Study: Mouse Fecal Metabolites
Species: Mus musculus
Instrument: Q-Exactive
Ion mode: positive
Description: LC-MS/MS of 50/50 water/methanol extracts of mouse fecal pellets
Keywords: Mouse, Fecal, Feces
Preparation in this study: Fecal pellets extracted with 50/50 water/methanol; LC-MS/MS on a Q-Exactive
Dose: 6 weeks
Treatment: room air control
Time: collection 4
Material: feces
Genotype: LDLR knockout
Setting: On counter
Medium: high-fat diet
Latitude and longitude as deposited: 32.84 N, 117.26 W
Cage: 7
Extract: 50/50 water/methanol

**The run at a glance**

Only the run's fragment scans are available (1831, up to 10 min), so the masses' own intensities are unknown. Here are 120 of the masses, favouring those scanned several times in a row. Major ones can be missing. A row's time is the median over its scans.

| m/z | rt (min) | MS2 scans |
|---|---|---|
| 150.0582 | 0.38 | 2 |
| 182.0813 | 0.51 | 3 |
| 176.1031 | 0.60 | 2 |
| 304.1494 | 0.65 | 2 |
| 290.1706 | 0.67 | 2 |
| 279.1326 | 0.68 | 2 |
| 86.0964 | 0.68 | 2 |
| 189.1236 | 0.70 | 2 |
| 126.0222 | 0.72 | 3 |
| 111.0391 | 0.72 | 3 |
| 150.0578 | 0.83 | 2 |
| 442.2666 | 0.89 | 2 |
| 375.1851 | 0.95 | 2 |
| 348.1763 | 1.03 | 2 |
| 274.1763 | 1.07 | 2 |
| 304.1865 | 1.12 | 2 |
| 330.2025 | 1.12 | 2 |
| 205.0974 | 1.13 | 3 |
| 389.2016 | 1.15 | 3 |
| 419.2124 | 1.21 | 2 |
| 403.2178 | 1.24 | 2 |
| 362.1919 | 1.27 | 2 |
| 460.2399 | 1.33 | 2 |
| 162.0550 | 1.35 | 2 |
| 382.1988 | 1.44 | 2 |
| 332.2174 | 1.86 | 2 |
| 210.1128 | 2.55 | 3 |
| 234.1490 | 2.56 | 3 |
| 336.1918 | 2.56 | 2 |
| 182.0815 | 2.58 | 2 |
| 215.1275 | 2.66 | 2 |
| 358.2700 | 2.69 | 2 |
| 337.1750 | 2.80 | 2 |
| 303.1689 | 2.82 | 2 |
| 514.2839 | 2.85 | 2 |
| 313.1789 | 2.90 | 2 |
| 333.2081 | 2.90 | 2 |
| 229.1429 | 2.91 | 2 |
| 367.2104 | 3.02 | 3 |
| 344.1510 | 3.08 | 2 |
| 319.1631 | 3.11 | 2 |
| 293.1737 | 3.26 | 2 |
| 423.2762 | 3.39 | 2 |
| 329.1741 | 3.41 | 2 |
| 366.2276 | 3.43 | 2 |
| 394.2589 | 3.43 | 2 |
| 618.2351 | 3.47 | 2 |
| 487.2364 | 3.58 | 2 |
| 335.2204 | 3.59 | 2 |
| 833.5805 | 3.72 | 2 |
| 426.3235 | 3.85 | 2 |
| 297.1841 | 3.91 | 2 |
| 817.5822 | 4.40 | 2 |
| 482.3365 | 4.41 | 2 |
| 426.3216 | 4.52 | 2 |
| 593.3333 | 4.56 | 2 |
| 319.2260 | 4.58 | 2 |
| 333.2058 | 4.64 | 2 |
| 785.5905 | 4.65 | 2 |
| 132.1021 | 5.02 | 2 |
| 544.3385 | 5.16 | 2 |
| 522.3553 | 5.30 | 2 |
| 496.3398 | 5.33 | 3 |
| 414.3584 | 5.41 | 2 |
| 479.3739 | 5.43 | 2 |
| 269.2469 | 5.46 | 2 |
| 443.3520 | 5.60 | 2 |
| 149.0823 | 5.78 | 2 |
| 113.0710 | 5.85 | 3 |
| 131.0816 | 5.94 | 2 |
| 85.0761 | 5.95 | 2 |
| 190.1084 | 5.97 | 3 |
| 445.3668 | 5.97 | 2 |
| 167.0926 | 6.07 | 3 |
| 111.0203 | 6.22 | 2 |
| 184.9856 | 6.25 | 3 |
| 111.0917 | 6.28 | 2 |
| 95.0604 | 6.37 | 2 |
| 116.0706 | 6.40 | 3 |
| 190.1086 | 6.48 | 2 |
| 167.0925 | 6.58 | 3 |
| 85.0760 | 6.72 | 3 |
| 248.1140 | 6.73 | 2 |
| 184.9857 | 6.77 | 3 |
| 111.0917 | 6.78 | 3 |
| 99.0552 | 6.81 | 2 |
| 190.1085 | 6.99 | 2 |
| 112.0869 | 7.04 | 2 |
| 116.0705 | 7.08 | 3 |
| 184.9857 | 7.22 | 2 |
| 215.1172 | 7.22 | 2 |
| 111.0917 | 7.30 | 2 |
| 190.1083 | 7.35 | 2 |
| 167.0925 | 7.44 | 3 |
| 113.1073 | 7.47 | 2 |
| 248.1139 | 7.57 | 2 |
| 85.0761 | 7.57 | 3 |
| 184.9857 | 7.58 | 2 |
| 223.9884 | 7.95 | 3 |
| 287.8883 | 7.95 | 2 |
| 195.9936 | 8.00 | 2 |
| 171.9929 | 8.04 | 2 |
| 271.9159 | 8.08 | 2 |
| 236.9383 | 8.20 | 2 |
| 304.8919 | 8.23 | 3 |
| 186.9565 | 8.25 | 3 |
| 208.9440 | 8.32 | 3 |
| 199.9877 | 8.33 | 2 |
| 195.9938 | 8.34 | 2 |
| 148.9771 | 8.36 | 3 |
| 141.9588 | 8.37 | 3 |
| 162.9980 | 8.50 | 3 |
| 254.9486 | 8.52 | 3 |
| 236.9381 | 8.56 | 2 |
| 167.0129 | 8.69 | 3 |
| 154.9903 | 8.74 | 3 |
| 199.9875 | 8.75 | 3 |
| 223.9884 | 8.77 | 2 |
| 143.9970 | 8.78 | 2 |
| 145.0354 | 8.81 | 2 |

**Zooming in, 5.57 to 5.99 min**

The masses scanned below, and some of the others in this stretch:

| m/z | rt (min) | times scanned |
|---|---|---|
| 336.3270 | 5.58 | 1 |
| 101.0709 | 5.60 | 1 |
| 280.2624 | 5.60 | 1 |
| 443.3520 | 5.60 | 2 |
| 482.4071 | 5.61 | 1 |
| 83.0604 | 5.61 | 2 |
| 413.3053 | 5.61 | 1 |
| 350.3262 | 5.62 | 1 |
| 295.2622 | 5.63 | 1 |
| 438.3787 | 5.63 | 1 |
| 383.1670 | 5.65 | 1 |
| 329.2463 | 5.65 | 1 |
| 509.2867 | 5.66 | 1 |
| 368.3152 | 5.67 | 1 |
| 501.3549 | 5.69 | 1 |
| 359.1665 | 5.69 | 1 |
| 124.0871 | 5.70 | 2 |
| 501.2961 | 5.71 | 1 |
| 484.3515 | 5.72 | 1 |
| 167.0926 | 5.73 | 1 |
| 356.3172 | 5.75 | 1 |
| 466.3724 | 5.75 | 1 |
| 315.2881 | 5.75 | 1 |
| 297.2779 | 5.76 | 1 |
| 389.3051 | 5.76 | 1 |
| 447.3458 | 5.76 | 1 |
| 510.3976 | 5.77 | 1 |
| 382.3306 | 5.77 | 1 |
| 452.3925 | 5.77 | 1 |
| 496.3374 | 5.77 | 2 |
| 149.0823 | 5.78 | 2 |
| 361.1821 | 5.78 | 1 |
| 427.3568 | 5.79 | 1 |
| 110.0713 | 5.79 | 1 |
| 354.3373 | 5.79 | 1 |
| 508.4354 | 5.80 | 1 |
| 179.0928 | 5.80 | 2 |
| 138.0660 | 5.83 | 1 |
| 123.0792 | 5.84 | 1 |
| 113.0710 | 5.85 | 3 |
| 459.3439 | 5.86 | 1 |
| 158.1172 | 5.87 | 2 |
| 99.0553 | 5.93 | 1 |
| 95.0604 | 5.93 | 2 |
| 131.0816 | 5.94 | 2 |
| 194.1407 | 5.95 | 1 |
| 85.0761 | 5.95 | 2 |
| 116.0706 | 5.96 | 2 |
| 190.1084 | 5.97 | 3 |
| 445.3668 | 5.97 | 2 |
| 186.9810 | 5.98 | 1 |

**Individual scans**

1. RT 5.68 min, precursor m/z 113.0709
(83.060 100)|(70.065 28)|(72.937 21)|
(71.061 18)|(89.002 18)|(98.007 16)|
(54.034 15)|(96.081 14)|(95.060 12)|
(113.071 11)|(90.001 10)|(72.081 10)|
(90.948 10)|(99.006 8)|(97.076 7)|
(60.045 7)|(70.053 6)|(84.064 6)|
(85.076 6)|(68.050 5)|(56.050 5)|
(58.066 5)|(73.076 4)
Likely formula C5H8N2O ([M+H]+, ion C5H9N2O+). (p = 0.77).
Peaks: m/z 54.034 C3H4N+ (C2H5NO lost); m/z 56.050 C3H6N+ (C2H3NO lost); m/z 58.066 C3H8N+ (C2HNO lost); m/z 60.045 C2H6NO+ (C3H3N lost); m/z 68.050 C4H6N+ (CH3NO lost); m/z 70.065 C4H8N+ (HNCO lost); m/z 71.061 C3H7N2+ (C2H2O lost); m/z 83.060 C4H7N2+ (CH2O lost); m/z 85.076 C4H9N2+ (CO lost); m/z 95.060 C5H7N2+ (H2O lost); m/z 113.071 C5H9N2O+ precursor

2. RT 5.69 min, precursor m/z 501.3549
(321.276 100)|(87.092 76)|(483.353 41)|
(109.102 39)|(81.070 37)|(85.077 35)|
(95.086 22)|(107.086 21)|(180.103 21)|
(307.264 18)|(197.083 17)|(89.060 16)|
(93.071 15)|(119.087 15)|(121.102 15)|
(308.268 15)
By mass alone: 121.102 C9H13+, 109.102 C8H13+, 107.086 C8H11+, 95.086 C7H11+, 93.071 C7H9+, 89.060 C4H9O2+, 87.092 C4H11N2+, 85.077 C4H9N2+, 81.070 C6H9+. Often a marker: 89.060 (polyethylene glycol unit); isomers are possible.

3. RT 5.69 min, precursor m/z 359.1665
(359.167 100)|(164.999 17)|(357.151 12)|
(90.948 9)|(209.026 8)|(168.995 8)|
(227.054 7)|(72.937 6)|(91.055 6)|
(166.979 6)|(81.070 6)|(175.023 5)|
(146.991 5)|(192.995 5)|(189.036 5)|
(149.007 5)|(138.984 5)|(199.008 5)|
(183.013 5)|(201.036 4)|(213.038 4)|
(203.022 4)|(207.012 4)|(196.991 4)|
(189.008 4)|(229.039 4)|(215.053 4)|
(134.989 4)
Probably not a sample metabolite as such: iron adduct ion, FeC17H34NOCl+. (p = 0.74)

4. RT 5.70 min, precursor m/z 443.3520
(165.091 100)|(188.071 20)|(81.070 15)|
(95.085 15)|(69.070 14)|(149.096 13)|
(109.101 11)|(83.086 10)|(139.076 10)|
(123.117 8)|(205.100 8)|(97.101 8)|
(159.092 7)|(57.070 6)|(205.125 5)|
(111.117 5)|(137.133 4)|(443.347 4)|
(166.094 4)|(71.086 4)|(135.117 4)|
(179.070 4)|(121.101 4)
Composition C29H47O3+; not identified further. (p = 0.98). Class: Prenol lipids. This scan alone may not settle the call.
Peaks: m/z 57.070 C4H9+; m/z 69.070 C5H9+; m/z 71.086 C5H11+; m/z 81.070 C6H9+; m/z 83.086 C6H11+; m/z 95.085 C7H11+; m/z 97.101 C7H13+; m/z 109.101 C8H13+; m/z 111.117 C8H15+; m/z 121.101 C9H13+; m/z 123.117 C9H15+; m/z 135.117 C10H15+; m/z 137.133 C10H17+; m/z 139.076 C8H11O2+; m/z 149.096 C10H13O+; m/z 165.091 C10H13O2+; m/z 179.070 C10H11O3+; m/z 205.100 C16H13+

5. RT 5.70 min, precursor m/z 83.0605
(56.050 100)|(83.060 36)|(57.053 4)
Likely formula C4H6N2 ([M+H]+, ion C4H7N2+). (p = 0.95).
Peaks: m/z 56.050 C3H6N+ (HCN lost); m/z 83.060 C4H7N2+ precursor
Structure candidates for C4H6N2 [M+H]+, most likely first: Fomepizole, Cc1cn[nH]c1, p=0.39; 4-methylimidazole, Cc1cnc[nH]1, p=0.09; none of these, p=0.52

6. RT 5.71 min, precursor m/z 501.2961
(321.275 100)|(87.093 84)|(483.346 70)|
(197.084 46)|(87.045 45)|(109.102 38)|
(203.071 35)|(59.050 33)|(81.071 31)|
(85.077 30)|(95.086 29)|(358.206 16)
Best ion formula, uncertain: C24H47NaO7P+. This ion alone may not settle the call. (p = 0.86).
Peaks: m/z 59.050 C3H7O+; m/z 81.071 C6H9+; m/z 87.045 C4H7O2+; m/z 95.086 C7H11+; m/z 109.102 C8H13+; m/z 203.071 C12H11O3+; m/z 321.275 C19H38NaO2+

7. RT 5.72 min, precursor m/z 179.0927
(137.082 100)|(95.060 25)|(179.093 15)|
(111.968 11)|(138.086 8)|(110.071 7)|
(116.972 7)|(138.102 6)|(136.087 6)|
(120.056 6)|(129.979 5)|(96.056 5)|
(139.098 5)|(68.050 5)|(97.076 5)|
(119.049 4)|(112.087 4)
Likely formula C8H10N4O ([M+H]+, ion C8H11N4O+). (p = 0.84).
Peaks: m/z 68.050 C4H6N+; m/z 95.060 C5H7N2+ (C3H4N2O lost); m/z 96.056 C4H6N3+ (C4H5NO lost); m/z 97.076 C5H9N2+ (C3H2N2O lost); m/z 110.071 C5H8N3+ (C3H3NO lost); m/z 112.087 C5H10N3+ (C3HNO lost); m/z 120.056 C6H6N3+ (C2H5NO lost); m/z 136.087 C7H10N3+ (HNCO lost); m/z 137.082 C6H9N4+ (C2H2O lost); m/z 179.093 C8H11N4O+ precursor

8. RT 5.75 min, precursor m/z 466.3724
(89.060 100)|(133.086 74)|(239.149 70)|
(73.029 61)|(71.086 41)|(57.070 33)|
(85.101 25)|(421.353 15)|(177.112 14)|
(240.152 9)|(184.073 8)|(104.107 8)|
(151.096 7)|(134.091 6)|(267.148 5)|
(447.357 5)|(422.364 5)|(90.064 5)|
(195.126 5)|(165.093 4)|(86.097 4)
Likely formula C24H48O7 ([M+NH4]+, ion C24H52NO7+). (p = 0.82). Class: Carboxylic acids and derivatives. This scan alone may not settle the call.
Peaks: m/z 57.070 C4H9+; m/z 71.086 C5H11+; m/z 73.029 C3H5O2+; m/z 85.101 C6H13+; m/z 151.096 C6H15O4+; m/z 239.149 C10H23O6+; m/z 421.353 C23H49O6+ (CH3NO lost)
Structure candidates for C24H48O7 [M+NH4]+, most likely first: CCCCCCCCCCCCCC(=O)OCCOCCOCCOCCOCCO, p=0.06; CCCCCCCCCCCCCOCCOCCOCCOCCOCCOC=O (in silico), p=0.05; CCCCCCCCCCCCOCCOCCOCCOCCOCCOC(C)=O, p=0.03; none of these, p=0.86

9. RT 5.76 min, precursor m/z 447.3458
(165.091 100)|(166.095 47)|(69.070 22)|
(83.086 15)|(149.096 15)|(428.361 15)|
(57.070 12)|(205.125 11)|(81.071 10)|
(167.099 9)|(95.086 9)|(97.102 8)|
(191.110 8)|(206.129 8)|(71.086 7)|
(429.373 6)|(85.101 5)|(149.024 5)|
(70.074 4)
Likely formula C28H46O4 ([M+H]+, ion C28H47O4+). (p = 0.72).
Peaks: m/z 57.070 C4H9+; m/z 69.070 C5H9+; m/z 71.086 C5H11+; m/z 81.071 C6H9+; m/z 83.086 C6H11+; m/z 85.101 C6H13+; m/z 95.086 C7H11+; m/z 97.102 C7H13+; m/z 149.024 C8H5O3+; m/z 149.096 C10H13O+; m/z 165.091 C10H13O2+
Structure candidates for C28H46O4 [M+H]+, most likely first: Cc1c(C)c2c(c(C)c1OCCCC(=O)O)CCC(C)(CCCC(C)CCCC(C)C)O2, p=0.08; Cc1c(C)c2c(c(C)c1O)CCC(CCCC(C)CCCC(C)CCCC(C)C(=O)O)O2 (in silico), p=0.03; none of these, p=0.89

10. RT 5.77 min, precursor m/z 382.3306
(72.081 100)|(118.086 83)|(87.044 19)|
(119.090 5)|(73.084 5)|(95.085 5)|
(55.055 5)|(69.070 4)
Tentatively the lipid FA 18:1 amide of valine (C23H43NO3, [M+H]+). (p = 0.60).
Peaks: m/z 55.055 C4H7+; m/z 69.070 C5H9+; m/z 72.081 C4H10N+; m/z 87.044 C4H7O2+; m/z 95.085 C7H11+; m/z 118.086 C5H12NO2+

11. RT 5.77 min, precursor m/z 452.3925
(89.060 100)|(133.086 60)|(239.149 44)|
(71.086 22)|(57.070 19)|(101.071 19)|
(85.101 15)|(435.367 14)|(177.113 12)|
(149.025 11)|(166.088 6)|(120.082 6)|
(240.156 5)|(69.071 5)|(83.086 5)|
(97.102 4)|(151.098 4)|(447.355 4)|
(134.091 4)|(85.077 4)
[M+NH4]+ of C24H50O6; a weak lead is CCCCCCCCCCCCCCOCCOCCOCCOCCOCCO or something close to it. (p = 0.65). Class: Organooxygen compounds.
Peaks: m/z 57.070 C4H9+; m/z 69.071 C5H9+; m/z 71.086 C5H11+; m/z 83.086 C6H11+; m/z 85.101 C6H13+; m/z 97.102 C7H13+; m/z 239.149 C10H23O6+; m/z 435.367 C24H51O6+ (NH3 lost)

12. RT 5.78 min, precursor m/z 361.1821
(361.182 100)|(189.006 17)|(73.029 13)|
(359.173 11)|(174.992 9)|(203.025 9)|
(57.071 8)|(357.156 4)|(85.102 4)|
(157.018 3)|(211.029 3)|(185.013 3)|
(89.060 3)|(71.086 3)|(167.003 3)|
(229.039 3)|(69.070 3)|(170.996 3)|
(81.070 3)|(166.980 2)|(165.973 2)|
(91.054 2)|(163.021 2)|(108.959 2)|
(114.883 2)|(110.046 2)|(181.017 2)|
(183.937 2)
Probably not a sample metabolite as such: iron adduct ion, FeC18H31N3O+. (p = 0.75)

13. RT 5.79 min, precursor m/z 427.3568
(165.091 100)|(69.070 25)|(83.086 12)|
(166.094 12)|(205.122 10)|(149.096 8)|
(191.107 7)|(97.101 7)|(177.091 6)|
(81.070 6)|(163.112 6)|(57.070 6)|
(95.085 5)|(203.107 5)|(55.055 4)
Likely formula C29H46O2 ([M+H]+, ion C29H47O2+). (p = 0.84).
Peaks: m/z 55.055 C4H7+; m/z 57.070 C4H9+; m/z 69.070 C5H9+; m/z 81.070 C6H9+; m/z 83.086 C6H11+; m/z 95.085 C7H11+; m/z 97.101 C7H13+; m/z 149.096 C10H13O+; m/z 163.112 C11H15O+; m/z 165.091 C10H13O2+; m/z 177.091 C11H13O2+; m/z 191.107 C12H15O2+; m/z 203.107 C13H15O2+; m/z 205.122 C13H17O2+
Structure candidates for C29H46O2 [M+H]+, most likely first: CC(C)=CCCC(C)=CCCC(C)CCCC1(C)CCc2c(C)c(O)c(C)c(C)c2O1, p=0.49; none of these, p=0.51

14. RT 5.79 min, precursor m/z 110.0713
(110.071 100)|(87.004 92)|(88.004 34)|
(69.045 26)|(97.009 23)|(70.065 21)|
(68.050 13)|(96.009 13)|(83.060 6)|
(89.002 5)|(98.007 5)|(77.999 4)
Composition C5H8N3+; not identified further. This scan alone may not settle the call.

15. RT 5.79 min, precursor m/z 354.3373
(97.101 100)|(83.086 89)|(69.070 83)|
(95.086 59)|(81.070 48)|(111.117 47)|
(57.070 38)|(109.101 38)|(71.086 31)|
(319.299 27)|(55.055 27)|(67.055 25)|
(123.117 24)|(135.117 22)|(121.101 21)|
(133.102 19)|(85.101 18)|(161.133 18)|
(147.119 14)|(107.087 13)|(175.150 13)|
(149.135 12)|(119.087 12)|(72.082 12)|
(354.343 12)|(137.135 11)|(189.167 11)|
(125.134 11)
Best ion formula, uncertain: C22H44NO2+. This scan alone may not settle the call. (p = 0.87).
Peaks: m/z 55.055 C4H7+; m/z 57.070 C4H9+; m/z 67.055 C5H7+; m/z 69.070 C5H9+; m/z 71.086 C5H11+; m/z 72.082 C4H10N+; m/z 81.070 C6H9+; m/z 83.086 C6H11+; m/z 85.101 C6H13+; m/z 95.086 C7H11+; m/z 97.101 C7H13+; m/z 107.087 C8H11+; m/z 109.101 C8H13+; m/z 111.117 C8H15+; m/z 121.101 C9H13+; m/z 123.117 C9H15+; m/z 133.102 C10H13+; m/z 135.117 C10H15+; m/z 161.133 C12H17+; m/z 319.299 C22H39O+ (H2O + NH3 lost)

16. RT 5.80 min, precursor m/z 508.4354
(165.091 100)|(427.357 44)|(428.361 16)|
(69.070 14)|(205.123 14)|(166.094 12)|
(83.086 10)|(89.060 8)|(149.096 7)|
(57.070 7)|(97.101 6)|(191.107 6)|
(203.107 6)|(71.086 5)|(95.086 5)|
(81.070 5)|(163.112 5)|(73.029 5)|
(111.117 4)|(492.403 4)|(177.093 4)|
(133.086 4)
Likely formula C31H54O4 ([M+NH4]+, ion C31H58NO4+). (p = 0.85).
Peaks: m/z 57.070 C4H9+; m/z 69.070 C5H9+; m/z 71.086 C5H11+; m/z 73.029 C3H5O2+; m/z 81.070 C6H9+; m/z 83.086 C6H11+; m/z 95.086 C7H11+; m/z 97.101 C7H13+; m/z 111.117 C8H15+; m/z 149.096 C10H13O+; m/z 163.112 C11H15O+; m/z 165.091 C10H13O2+; m/z 191.107 C12H15O2+; m/z 203.107 C13H15O2+; m/z 205.123 C13H17O2+; m/z 427.357 C29H47O2+; m/z 492.403 C30H54NO4+ (CH4 lost)

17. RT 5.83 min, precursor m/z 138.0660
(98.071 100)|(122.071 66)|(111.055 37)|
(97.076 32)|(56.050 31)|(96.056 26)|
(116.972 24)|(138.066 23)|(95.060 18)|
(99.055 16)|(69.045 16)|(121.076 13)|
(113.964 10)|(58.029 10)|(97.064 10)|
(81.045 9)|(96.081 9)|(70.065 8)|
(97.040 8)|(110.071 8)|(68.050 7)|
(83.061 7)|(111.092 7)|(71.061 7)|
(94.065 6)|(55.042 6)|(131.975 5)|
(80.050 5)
Best ion formula, uncertain: C6H8N3O+. (p = 0.74).
Peaks: m/z 56.050 C3H6N+ (C3H2N2O lost); m/z 58.029 C2H4NO+ (C4H4N2 lost); m/z 68.050 C4H6N+ (C2H2N2O lost); m/z 69.045 C3H5N2+ (C3H3NO lost); m/z 70.065 C4H8N+ (C2N2O lost); m/z 71.061 C3H7N2+ (C3HNO lost); m/z 80.050 C5H6N+ (CH2N2O lost); m/z 81.045 C4H5N2+ (C2H3NO lost); m/z 83.061 C4H7N2+ (C2HNO lost); m/z 95.060 C5H7N2+ (HNCO lost); m/z 96.056 C4H6N3+ (C2H2O lost); m/z 97.040 C4H5N2O+ (C2H3N lost); m/z 99.055 C4H7N2O+ (C2HN lost); m/z 110.071 C5H8N3+ (CO lost); m/z 111.055 C5H7N2O+ (HCN lost); m/z 138.066 C6H8N3O+ precursor

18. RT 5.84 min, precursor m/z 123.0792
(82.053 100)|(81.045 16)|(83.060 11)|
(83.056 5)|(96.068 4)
By mass alone: 83.060 C4H7N2+, 81.045 C4H5N2+.

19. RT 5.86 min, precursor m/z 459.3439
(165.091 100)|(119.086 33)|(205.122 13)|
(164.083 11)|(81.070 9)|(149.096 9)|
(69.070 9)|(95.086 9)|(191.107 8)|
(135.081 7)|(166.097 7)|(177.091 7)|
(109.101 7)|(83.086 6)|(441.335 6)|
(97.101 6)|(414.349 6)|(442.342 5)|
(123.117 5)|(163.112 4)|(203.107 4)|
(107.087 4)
Likely formula C29H46O4 ([M+H]+, ion C29H47O4+). (p = 0.84). Class: Prenol lipids. This scan alone may not settle the call.
Peaks: m/z 69.070 C5H9+; m/z 81.070 C6H9+; m/z 83.086 C6H11+; m/z 95.086 C7H11+; m/z 97.101 C7H13+; m/z 107.087 C8H11+; m/z 109.101 C8H13+; m/z 119.086 C9H11+; m/z 123.117 C9H15+; m/z 135.081 C9H11O+; m/z 149.096 C10H13O+; m/z 163.112 C11H15O+; m/z 165.091 C10H13O2+; m/z 177.091 C11H13O2+; m/z 191.107 C12H15O2+; m/z 203.107 C13H15O2+; m/z 205.122 C13H17O2+; m/z 441.335 C29H45O3+ (H2O lost)
Structure candidates for C29H46O4 [M+H]+, most likely first: CC(=CCCC(C)CCCC(C)CCCC1(C)CCc2c(C)c(O)c(C)c(C)c2O1)C(=O)O (in silico), p=0.13; Cc1c(C)c2c(c(C=O)c1O)CCC(C)(C(=O)CCC(C)CCCC(C)CCCC(C)C)O2, p=0.07; Cc1c(C)c2c(c(C)c1OCCCCC(=O)O)CCC(C)(C=CCC(C)CCCC(C)C)O2, p=0.04; none of these, p=0.76

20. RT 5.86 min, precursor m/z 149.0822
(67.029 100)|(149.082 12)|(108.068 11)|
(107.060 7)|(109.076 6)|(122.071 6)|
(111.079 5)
Likely formula C7H8N4 ([M+H]+, ion C7H9N4+). (p = 0.80).
Peaks: m/z 67.029 C3H3N2+ (C4H6N2 lost); m/z 107.060 C6H7N2+ (CH2N2 lost); m/z 109.076 C6H9N2+ (CN2 lost); m/z 122.071 C6H8N3+ (HCN lost); m/z 149.082 C7H9N4+ precursor
Structure candidates for C7H8N4 [M+H]+, most likely first: (2,6-dimethylpyrimidin-4-yl)cyanamide, Cc1cc(NC#N)nc(C)n1, p=0.22; (4,6-Dimethylpyrimidin-2-yl)cyanamide, Cc1cc(C)nc(NC#N)n1, p=0.14; 5,7-dimethyl-[1,2,4]triazolo[1,5-a]pyrimidine, Cc1cc(C)n2ncnc2n1, p=0.10; none of these, p=0.54

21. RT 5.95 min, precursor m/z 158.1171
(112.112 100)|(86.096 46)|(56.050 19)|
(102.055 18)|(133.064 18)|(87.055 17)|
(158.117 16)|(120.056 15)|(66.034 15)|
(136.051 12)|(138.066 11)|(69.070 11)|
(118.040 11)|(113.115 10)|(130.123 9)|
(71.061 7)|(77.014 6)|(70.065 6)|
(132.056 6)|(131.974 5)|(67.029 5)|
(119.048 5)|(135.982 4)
Likely formula C8H15NO2 ([M+H]+, ion C8H16NO2+). (p = 0.85).
Peaks: m/z 56.050 C3H6N+; m/z 66.034 C4H4N+; m/z 69.070 C5H9+ (C3H7NO2 lost); m/z 70.065 C4H8N+ (C4H8O2 lost); m/z 86.096 C5H12N+ (C3H4O2 lost); m/z 102.055 C4H8NO2+ (C4H8 lost); m/z 112.112 C7H14N+ (CH2O2 lost); m/z 130.123 C7H16NO+ (CO lost); m/z 158.117 C8H16NO2+ precursor
Structure candidates for C8H15NO2 [M+H]+, most likely first: 2-methyl-4-(2-methylpropyl)-1,3-oxazolidin-5-one, CC(C)CC1NC(C)OC1=O, p=0.19; none of these, p=0.81

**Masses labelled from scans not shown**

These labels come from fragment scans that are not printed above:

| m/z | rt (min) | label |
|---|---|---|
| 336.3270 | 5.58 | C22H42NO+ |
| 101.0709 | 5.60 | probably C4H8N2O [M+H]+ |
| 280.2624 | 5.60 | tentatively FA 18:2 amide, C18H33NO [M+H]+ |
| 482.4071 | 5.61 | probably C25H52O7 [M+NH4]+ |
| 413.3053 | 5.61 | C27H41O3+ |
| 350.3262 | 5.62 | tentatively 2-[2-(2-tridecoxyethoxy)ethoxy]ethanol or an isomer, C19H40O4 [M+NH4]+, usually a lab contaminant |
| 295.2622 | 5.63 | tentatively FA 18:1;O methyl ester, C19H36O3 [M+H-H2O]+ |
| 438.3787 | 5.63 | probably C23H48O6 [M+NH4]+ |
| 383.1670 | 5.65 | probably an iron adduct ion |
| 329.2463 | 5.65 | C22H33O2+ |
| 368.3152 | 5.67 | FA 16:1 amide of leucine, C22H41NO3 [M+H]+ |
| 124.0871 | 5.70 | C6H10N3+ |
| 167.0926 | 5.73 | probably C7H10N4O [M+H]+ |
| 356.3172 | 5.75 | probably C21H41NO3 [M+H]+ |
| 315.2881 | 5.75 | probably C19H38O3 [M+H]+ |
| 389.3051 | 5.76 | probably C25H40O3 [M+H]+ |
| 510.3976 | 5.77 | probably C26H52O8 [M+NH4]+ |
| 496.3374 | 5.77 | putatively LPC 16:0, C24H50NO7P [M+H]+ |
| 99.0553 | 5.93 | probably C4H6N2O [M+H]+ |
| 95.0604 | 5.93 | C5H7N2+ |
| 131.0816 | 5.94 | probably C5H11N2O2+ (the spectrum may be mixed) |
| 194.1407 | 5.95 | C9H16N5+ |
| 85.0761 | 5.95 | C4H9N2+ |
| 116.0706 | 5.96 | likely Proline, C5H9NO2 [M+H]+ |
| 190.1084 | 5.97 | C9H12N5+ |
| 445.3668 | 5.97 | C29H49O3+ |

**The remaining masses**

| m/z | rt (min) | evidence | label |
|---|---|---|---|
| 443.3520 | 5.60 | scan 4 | probably C29H47O3+ |
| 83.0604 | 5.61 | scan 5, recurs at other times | probably C4H6N2 [M+H]+ (perhaps background, or a peak's tail) |
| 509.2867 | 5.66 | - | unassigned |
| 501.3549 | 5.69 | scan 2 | unassigned |
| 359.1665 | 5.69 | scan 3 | probably an iron adduct ion |
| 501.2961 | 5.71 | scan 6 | tentatively C24H47NaO7P+ |
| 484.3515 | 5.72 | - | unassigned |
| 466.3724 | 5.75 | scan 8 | probably C24H48O7 [M+NH4]+ |
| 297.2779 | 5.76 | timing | probably [M+H-H2O]+ of the molecule that gives 315.2881 (C19H38O3) |
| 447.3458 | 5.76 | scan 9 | probably C28H46O4 [M+H]+ |
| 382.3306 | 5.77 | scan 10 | tentatively FA 18:1 amide of valine, C23H43NO3 [M+H]+ |
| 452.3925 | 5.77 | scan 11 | tentatively CCCCCCCCCCCCCCOCCOCCOCCOCCOCCO or an isomer, C24H50O6 [M+NH4]+, usually a lab contaminant |
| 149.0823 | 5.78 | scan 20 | probably C7H8N4 [M+H]+ |
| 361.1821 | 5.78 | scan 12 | probably an iron adduct ion |
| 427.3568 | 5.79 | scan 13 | probably C29H46O2 [M+H]+ |
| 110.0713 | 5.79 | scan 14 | probably C5H8N3+ |
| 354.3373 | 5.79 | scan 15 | tentatively C22H44NO2+ |
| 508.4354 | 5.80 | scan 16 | probably C31H54O4 [M+NH4]+ |
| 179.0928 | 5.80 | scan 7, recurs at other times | probably C8H10N4O [M+H]+ (perhaps background, or a peak's tail) |
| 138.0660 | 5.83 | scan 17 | tentatively C6H8N3O+ |
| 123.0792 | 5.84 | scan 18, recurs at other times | unassigned (perhaps background, or a peak's tail) |
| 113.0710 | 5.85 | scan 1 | probably C5H8N2O [M+H]+ |
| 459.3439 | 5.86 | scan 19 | probably C29H46O4 [M+H]+ |
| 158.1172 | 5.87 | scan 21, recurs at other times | probably C8H15NO2 [M+H]+ (perhaps background, or a peak's tail) |
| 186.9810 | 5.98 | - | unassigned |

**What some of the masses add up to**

- At 5.75 min, 2 masses probably come from one molecule, C19H38O3: 315.2881 [M+H]+ and 297.2779 [M+H-H2O]+.